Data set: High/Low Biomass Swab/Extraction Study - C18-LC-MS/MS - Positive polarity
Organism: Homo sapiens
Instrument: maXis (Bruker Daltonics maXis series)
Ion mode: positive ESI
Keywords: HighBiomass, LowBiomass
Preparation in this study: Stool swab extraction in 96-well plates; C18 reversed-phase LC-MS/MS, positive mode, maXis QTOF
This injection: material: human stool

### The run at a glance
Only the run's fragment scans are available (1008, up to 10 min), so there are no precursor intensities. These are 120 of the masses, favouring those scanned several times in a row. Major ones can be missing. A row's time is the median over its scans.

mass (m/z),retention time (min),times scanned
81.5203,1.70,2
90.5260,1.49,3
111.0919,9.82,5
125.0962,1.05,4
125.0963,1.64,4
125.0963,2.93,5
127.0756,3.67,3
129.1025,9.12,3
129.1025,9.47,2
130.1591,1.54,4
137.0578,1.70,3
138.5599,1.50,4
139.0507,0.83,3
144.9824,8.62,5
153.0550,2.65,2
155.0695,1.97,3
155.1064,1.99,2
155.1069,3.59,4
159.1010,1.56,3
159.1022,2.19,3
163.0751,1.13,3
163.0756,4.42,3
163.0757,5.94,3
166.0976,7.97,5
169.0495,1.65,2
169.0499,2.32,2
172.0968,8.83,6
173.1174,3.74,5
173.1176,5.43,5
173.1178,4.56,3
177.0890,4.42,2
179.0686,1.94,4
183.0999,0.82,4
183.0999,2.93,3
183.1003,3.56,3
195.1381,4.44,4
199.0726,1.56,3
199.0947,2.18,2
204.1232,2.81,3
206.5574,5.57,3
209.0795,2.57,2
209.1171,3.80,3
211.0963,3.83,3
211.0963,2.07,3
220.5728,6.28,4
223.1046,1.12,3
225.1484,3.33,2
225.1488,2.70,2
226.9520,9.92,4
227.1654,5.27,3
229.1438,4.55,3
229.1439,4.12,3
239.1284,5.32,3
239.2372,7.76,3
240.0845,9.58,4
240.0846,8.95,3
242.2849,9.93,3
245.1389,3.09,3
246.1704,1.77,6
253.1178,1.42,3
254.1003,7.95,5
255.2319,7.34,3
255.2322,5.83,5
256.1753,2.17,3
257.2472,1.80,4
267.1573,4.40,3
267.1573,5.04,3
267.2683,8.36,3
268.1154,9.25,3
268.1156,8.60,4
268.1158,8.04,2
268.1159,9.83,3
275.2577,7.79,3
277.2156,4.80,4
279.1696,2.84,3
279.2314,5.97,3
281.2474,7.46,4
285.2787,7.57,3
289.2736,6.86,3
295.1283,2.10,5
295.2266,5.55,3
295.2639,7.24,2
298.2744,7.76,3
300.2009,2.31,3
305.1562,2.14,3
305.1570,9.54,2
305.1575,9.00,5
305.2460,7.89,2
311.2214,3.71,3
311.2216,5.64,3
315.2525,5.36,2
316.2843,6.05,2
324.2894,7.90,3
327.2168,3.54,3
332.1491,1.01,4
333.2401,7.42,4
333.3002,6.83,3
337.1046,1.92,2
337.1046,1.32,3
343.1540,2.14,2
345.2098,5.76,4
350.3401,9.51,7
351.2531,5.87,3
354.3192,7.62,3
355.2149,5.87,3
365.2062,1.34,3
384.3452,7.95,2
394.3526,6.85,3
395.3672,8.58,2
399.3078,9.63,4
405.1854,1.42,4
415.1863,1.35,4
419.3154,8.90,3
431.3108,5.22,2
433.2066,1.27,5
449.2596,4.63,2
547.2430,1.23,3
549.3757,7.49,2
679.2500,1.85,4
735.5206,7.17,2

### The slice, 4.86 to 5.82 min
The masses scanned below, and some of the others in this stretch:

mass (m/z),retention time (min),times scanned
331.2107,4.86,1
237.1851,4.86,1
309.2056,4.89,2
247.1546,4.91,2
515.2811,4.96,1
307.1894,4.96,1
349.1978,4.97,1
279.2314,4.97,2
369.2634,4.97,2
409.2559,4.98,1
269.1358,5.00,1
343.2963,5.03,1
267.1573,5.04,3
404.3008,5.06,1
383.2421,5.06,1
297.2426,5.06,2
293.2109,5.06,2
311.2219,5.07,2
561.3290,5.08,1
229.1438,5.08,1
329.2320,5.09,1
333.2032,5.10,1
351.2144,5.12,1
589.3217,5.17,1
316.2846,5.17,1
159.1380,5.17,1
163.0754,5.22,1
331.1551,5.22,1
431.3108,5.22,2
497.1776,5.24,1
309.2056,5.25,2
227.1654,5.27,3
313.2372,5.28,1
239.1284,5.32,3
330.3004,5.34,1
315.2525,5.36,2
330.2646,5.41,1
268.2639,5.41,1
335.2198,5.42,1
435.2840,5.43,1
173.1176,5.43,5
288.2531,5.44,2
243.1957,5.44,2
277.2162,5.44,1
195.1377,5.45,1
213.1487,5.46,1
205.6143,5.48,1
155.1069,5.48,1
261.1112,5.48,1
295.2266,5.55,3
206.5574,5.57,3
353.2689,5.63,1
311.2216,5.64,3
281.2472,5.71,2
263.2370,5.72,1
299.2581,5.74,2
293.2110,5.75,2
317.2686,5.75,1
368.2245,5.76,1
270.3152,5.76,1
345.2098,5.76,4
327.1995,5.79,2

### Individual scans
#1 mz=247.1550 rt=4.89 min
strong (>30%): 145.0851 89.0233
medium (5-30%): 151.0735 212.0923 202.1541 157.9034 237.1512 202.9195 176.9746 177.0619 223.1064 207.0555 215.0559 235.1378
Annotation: Best ion formula, uncertain: C12H23O5+. Much of the strong signal is not assigned to this ion.

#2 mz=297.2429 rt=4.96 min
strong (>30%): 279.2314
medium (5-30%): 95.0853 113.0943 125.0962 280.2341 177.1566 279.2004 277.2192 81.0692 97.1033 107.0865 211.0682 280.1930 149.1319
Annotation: Tentatively the lipid FA 18:2;O (C18H32O3, [M+H]+). Confidence 0.51.
Peaks: 81.0692 C6H9+; 95.0853 C7H11+; 107.0865 C8H11+; 125.0962 C8H13O+; 149.1319 C11H17+; 279.2314 C18H31O2+ (loss of H2O)

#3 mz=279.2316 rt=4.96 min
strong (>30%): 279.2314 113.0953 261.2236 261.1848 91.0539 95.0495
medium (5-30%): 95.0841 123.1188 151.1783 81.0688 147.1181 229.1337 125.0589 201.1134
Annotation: Ion formula C18H31O2+; adduct and structure open.

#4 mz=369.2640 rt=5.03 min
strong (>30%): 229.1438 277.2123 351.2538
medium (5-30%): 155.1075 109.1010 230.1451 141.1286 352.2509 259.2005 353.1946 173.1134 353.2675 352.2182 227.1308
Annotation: Best ion formula, uncertain: C21H37O5+. Confidence 0.80.
Peaks: 109.1010 C8H13+; 141.1286 C9H17O+; 155.1075 C9H15O2+; 229.1438 C12H21O4+; 351.2538 C21H35O4+ (loss of H2O)

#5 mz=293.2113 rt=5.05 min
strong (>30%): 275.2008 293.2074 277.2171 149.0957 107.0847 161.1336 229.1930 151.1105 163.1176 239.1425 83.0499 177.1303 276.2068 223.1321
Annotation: Losses from the precursor: H2O to 275.2008, CH2O2 + H2O to 229.1930. By mass alone: 161.1336 C12H17+.

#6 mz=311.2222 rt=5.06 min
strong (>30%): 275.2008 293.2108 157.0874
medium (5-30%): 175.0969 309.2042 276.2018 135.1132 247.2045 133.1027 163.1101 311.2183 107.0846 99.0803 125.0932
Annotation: Ion formula C18H31O4+; adduct and structure open. Confidence 0.98.
Peaks: 99.0803 C6H11O+; 107.0846 C8H11+; 133.1027 C10H13+; 157.0874 C8H13O3+; 175.0969 C8H15O4+; 247.2045 C17H27O+ (loss of CH2O2 + H2O); 275.2008 C18H27O2+ (loss of 2 H2O); 293.2108 C18H29O3+ (loss of H2O); 311.2183 C18H31O4+ (precursor)

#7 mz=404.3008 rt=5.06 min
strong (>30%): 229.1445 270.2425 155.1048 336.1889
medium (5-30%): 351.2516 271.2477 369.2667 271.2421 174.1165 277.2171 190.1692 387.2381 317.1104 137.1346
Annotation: Unassigned.

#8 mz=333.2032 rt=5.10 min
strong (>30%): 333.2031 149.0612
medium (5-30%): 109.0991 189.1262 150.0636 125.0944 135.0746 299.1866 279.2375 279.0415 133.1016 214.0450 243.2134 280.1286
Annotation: Ion formula C18H30NaO4+; adduct and structure open. This ion alone may not settle the call.

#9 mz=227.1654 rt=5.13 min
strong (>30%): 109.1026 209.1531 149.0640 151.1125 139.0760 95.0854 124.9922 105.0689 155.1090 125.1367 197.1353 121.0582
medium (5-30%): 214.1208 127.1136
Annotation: Best ion formula, uncertain: C13H23O3+. Much of the strong signal is not assigned to this ion.

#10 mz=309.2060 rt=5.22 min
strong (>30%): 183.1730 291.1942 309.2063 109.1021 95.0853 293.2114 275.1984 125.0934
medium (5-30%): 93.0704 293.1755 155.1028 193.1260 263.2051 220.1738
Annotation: Best ion formula, uncertain: C18H29O4+.

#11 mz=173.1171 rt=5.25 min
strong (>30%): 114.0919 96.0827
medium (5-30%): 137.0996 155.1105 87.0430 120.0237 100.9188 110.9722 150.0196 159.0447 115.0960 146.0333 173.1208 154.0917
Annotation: Best ion formula, uncertain: C9H17O3+. Much of the strong signal is not assigned to this ion.

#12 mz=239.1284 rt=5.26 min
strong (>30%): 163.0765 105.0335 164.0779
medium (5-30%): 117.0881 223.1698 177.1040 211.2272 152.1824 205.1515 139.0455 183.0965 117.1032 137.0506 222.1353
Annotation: Ion C13H19O4+, likely [M+H]+ of C13H18O4; structure open. Much of the strong signal is not assigned to this ion.

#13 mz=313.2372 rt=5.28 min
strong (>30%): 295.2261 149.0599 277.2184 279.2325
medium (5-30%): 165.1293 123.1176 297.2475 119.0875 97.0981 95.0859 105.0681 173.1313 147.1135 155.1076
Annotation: Ion formula C18H33O4+; adduct and structure open. Confidence 0.92.
Peaks: 95.0859 C7H11+; 123.1176 C9H15+; 149.0599 C9H9O2+; 155.1076 C9H15O2+; 277.2184 C18H29O2+ (loss of 2 H2O); 295.2261 C18H31O3+ (loss of H2O)

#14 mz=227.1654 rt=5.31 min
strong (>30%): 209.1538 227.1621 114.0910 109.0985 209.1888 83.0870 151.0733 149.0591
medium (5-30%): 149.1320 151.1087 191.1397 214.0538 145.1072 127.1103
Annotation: Best ion formula, uncertain: C13H23O3+. Much of the strong signal is not assigned to this ion.

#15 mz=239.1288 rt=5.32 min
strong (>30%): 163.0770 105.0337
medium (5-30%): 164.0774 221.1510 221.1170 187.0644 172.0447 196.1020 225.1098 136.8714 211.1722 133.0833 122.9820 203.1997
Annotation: Ion C13H19O4+, likely [M+H]+ of C13H18O4; structure open.

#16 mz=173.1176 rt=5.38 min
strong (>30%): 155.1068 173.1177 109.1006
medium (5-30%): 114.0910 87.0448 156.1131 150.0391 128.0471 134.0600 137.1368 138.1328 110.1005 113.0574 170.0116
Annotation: Ion C9H17O3+, likely [M+H]+ of C9H16O3; structure open. Confidence 0.79.
Ranked candidates for C9H16O3 [M+H]+: FA 9:1+1O, O=CCCCCCCCC(=O)O 0.11; 4-hydroxy-4-methyl-3-propan-2-yloxan-2-one, CC(C)C1C(=O)OCCC1(C)O 0.09; 5-hydroxy-2,4-dimethylhept-2-enoic acid, CCC(O)C(C)C=C(C)C(=O)O 0.06; 5-(1-hydroxyethyl)-3-propan-2-yloxolan-2-one, CC(C)C1CC(C(C)O)OC1=O 0.04; other 0.70
Peaks: 87.0448 C4H7O2+ (loss of C5H10O); 109.1006 C8H13+ (loss of CH2O2 + H2O); 155.1068 C9H15O2+ (loss of H2O); 173.1177 C9H17O3+ (precursor)

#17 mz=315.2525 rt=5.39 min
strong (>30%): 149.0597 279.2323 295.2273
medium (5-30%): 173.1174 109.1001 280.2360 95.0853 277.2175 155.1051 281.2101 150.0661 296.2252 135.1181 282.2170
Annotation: Best ion formula, uncertain: C18H35O4+.

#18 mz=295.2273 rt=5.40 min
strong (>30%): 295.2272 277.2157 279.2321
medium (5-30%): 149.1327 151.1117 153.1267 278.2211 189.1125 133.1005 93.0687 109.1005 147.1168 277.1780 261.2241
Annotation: Ion formula C18H31O3+; adduct and structure open. Confidence 1.00.
Peaks: 93.0687 C7H9+; 109.1005 C8H13+; 133.1005 C10H13+; 147.1168 C11H15+; 149.1327 C11H17+; 151.1117 C10H15O+; 153.1267 C10H17O+; 277.2157 C18H29O2+ (loss of H2O); 295.2272 C18H31O3+ (precursor)

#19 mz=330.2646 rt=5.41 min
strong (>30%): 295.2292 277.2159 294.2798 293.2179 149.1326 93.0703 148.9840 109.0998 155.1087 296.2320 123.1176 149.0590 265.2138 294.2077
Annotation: Best ion formula, uncertain: C18H36NO4+. Much of the strong signal is not assigned to this ion.

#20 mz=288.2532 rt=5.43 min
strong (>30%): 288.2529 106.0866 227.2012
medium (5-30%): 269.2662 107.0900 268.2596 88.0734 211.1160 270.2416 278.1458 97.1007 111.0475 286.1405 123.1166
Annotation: [M+H]+ of C16H33NO3; a weak lead is Lauryl diethanolamide, CCCCCCCCCCCC(=O)N(CCO)CCO or something close to it.

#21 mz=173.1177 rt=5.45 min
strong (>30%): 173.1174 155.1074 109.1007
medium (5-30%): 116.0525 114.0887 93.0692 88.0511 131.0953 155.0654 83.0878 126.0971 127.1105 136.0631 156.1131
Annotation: Ion C9H17O3+, likely [M+H]+ of C9H16O3; structure open.

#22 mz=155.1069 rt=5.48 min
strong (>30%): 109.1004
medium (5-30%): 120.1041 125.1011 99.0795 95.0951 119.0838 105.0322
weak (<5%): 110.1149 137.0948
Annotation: Ion C9H15O2+, likely [M+H]+ of C9H14O2; structure open. Confidence 0.76.
Ranked candidates for C9H14O2 [M+H]+: 5-methyl-2-oxabicyclo[4.2.1]nonan-3-one, CC1CC(=O)OC2CCC1C2 0.10; 6-methyl-3a,4,5,6,7,7a-hexahydro-3H-1-benzofuran-2-one, CC1CCC2CC(=O)OC2C1 0.08; (2-Hydroxymethyl-cyclohexyl)-acetic acid lactone, O=C1CC2CCCCC2CO1 0.04; other 0.78
Peaks: 99.0795 C6H11O+ (loss of C3H4O); 109.1004 C8H13+ (loss of CH2O2); 137.0948 C9H13O+ (loss of H2O)

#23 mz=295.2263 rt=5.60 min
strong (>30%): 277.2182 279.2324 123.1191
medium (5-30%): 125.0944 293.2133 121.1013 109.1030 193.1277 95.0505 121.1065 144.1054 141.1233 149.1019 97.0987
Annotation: Best ion formula, uncertain: C18H31O3+. Much of the strong signal is not assigned to this ion.

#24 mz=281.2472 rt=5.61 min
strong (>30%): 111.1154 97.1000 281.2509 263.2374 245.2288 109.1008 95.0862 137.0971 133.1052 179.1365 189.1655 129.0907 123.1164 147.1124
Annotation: Losses from the precursor: H2O to 263.2374. Candidate ion formulas, none certain: C18H33O2+ 0.89. Assuming C18H33O2+: assigned product ions: 263.2374 C18H31O+, 245.2288 C18H29+, 137.0971 C9H13O+, 129.0907 C7H13O2+, 123.1164 C9H15+, 111.1154 C8H15+, 109.1008 C8H13+, 97.1000 C7H13+, 95.0862 C7H11+.

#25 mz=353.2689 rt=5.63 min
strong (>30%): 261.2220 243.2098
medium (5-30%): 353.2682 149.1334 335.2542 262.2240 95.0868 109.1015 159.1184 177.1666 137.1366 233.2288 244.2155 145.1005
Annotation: Ion C21H37O4+, likely [M+H]+ of C21H36O4; structure open. Confidence 0.95. Class: Fatty Acyls.
Peaks: 95.0868 C7H11+; 109.1015 C8H13+; 145.1005 C11H13+; 149.1334 C11H17+; 159.1184 C12H15+; 233.2288 C17H29+; 243.2098 C18H27+; 261.2220 C18H29O+ (loss of C3H8O3); 353.2682 C21H37O4+ (precursor)

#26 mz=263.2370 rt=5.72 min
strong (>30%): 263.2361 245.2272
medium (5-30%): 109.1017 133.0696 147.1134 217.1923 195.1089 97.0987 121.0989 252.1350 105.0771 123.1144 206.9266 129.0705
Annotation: Best ion formula, uncertain: C18H31O+. Much of the strong signal is not assigned to this ion.

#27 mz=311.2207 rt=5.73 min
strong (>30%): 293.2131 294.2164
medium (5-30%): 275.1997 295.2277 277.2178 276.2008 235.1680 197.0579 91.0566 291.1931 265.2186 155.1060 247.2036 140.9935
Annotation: Best ion formula, uncertain: C18H31O4+. Confidence 0.79.
Peaks: 155.1060 C9H15O2+; 235.1680 C15H23O2+ (loss of C3H8O2); 247.2036 C17H27O+ (loss of CH2O2 + H2O); 265.2186 C17H29O2+ (loss of CH2O2); 275.1997 C18H27O2+ (loss of 2 H2O); 293.2131 C18H29O3+ (loss of H2O)

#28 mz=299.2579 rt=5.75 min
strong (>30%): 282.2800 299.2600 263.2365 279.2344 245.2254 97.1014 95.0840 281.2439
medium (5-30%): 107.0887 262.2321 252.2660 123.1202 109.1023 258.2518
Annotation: Best ion formula, uncertain: C18H35O3+. Much of the strong signal is not assigned to this ion.

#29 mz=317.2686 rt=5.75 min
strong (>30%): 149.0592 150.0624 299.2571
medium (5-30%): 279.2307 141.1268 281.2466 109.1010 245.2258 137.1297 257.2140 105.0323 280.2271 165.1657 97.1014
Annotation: Ion C18H37O4+, likely [M+H]+ of C18H36O4; structure open.

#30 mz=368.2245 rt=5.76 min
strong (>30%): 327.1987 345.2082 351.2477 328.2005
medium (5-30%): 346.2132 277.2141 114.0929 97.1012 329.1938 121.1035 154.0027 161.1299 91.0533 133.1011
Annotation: By mass alone: 114.0929 C6H12NO+, 97.1012 C7H13+.

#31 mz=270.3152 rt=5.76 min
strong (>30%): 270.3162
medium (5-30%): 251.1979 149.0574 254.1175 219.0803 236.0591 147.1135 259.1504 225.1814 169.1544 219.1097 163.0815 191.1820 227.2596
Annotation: Best ion formula, uncertain: C18H40N+. Much of the strong signal is not assigned to this ion.

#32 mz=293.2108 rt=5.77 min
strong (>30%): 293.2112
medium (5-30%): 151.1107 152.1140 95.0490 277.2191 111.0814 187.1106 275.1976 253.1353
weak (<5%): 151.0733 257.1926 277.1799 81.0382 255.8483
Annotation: Best ion formula, uncertain: C18H29O3+.

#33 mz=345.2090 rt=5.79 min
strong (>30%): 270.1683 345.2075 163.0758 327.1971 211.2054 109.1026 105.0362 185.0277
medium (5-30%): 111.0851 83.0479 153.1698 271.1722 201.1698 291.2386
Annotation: Best ion formula, uncertain: C21H29O4+. A better scan would help confirm this. Much of the strong signal is not assigned to this ion.

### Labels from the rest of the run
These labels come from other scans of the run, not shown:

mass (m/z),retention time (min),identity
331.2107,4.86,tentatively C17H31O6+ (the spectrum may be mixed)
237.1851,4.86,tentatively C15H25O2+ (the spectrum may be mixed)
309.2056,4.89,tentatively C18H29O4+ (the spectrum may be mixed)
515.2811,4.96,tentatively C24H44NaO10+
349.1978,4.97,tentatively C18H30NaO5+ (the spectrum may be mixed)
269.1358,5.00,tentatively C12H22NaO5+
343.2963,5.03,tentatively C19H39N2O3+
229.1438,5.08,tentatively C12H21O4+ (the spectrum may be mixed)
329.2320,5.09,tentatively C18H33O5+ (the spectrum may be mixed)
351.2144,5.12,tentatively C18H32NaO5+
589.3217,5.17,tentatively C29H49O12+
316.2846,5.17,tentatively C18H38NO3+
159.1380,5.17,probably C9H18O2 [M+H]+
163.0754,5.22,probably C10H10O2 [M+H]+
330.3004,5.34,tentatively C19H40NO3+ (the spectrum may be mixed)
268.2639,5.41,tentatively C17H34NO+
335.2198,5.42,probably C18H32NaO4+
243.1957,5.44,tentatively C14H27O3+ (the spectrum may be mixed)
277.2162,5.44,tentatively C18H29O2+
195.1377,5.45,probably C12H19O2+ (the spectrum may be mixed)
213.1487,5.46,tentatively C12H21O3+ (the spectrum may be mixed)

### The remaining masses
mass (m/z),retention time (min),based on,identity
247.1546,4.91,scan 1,tentatively C12H23O5+ (the spectrum may be mixed)
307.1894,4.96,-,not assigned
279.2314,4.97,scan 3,probably C18H31O2+
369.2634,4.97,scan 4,tentatively C21H37O5+
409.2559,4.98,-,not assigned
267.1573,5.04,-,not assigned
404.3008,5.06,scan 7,not assigned
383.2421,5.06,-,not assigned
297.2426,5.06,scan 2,"tentatively FA 18:2;O, C18H32O3 [M+H]+"
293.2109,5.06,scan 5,not assigned
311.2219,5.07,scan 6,C18H31O4+
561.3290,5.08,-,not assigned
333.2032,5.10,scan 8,probably C18H30NaO4+
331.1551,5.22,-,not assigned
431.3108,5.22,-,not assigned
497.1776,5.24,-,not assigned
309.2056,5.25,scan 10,tentatively C18H29O4+
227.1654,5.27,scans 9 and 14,tentatively C13H23O3+ (the spectrum may be mixed)
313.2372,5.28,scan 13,C18H33O4+
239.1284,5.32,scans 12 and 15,probably C13H18O4 [M+H]+ (the spectrum may be mixed)
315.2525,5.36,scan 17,tentatively C18H35O4+
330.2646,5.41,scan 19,tentatively C18H36NO4+ (the spectrum may be mixed)
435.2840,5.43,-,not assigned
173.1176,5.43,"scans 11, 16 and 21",probably C9H16O3 [M+H]+
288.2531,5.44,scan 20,"tentatively Lauryl diethanolamide or an isomer, C16H33NO3 [M+H]+, usually a lab contaminant"
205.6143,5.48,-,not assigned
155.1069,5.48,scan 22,probably C9H14O2 [M+H]+
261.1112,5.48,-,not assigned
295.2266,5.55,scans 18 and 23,C18H31O3+
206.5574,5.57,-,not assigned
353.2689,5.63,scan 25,probably C21H36O4 [M+H]+
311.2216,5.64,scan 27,tentatively C18H31O4+
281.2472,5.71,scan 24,not assigned
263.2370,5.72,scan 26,tentatively C18H31O+ (the spectrum may be mixed)
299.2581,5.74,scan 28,tentatively C18H35O3+ (the spectrum may be mixed)
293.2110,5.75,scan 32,tentatively C18H29O3+
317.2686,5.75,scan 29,probably C18H36O4 [M+H]+
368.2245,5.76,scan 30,not assigned
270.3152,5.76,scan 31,tentatively C18H40N+ (the spectrum may be mixed)
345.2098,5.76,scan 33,tentatively C21H29O4+ (the spectrum may be mixed)
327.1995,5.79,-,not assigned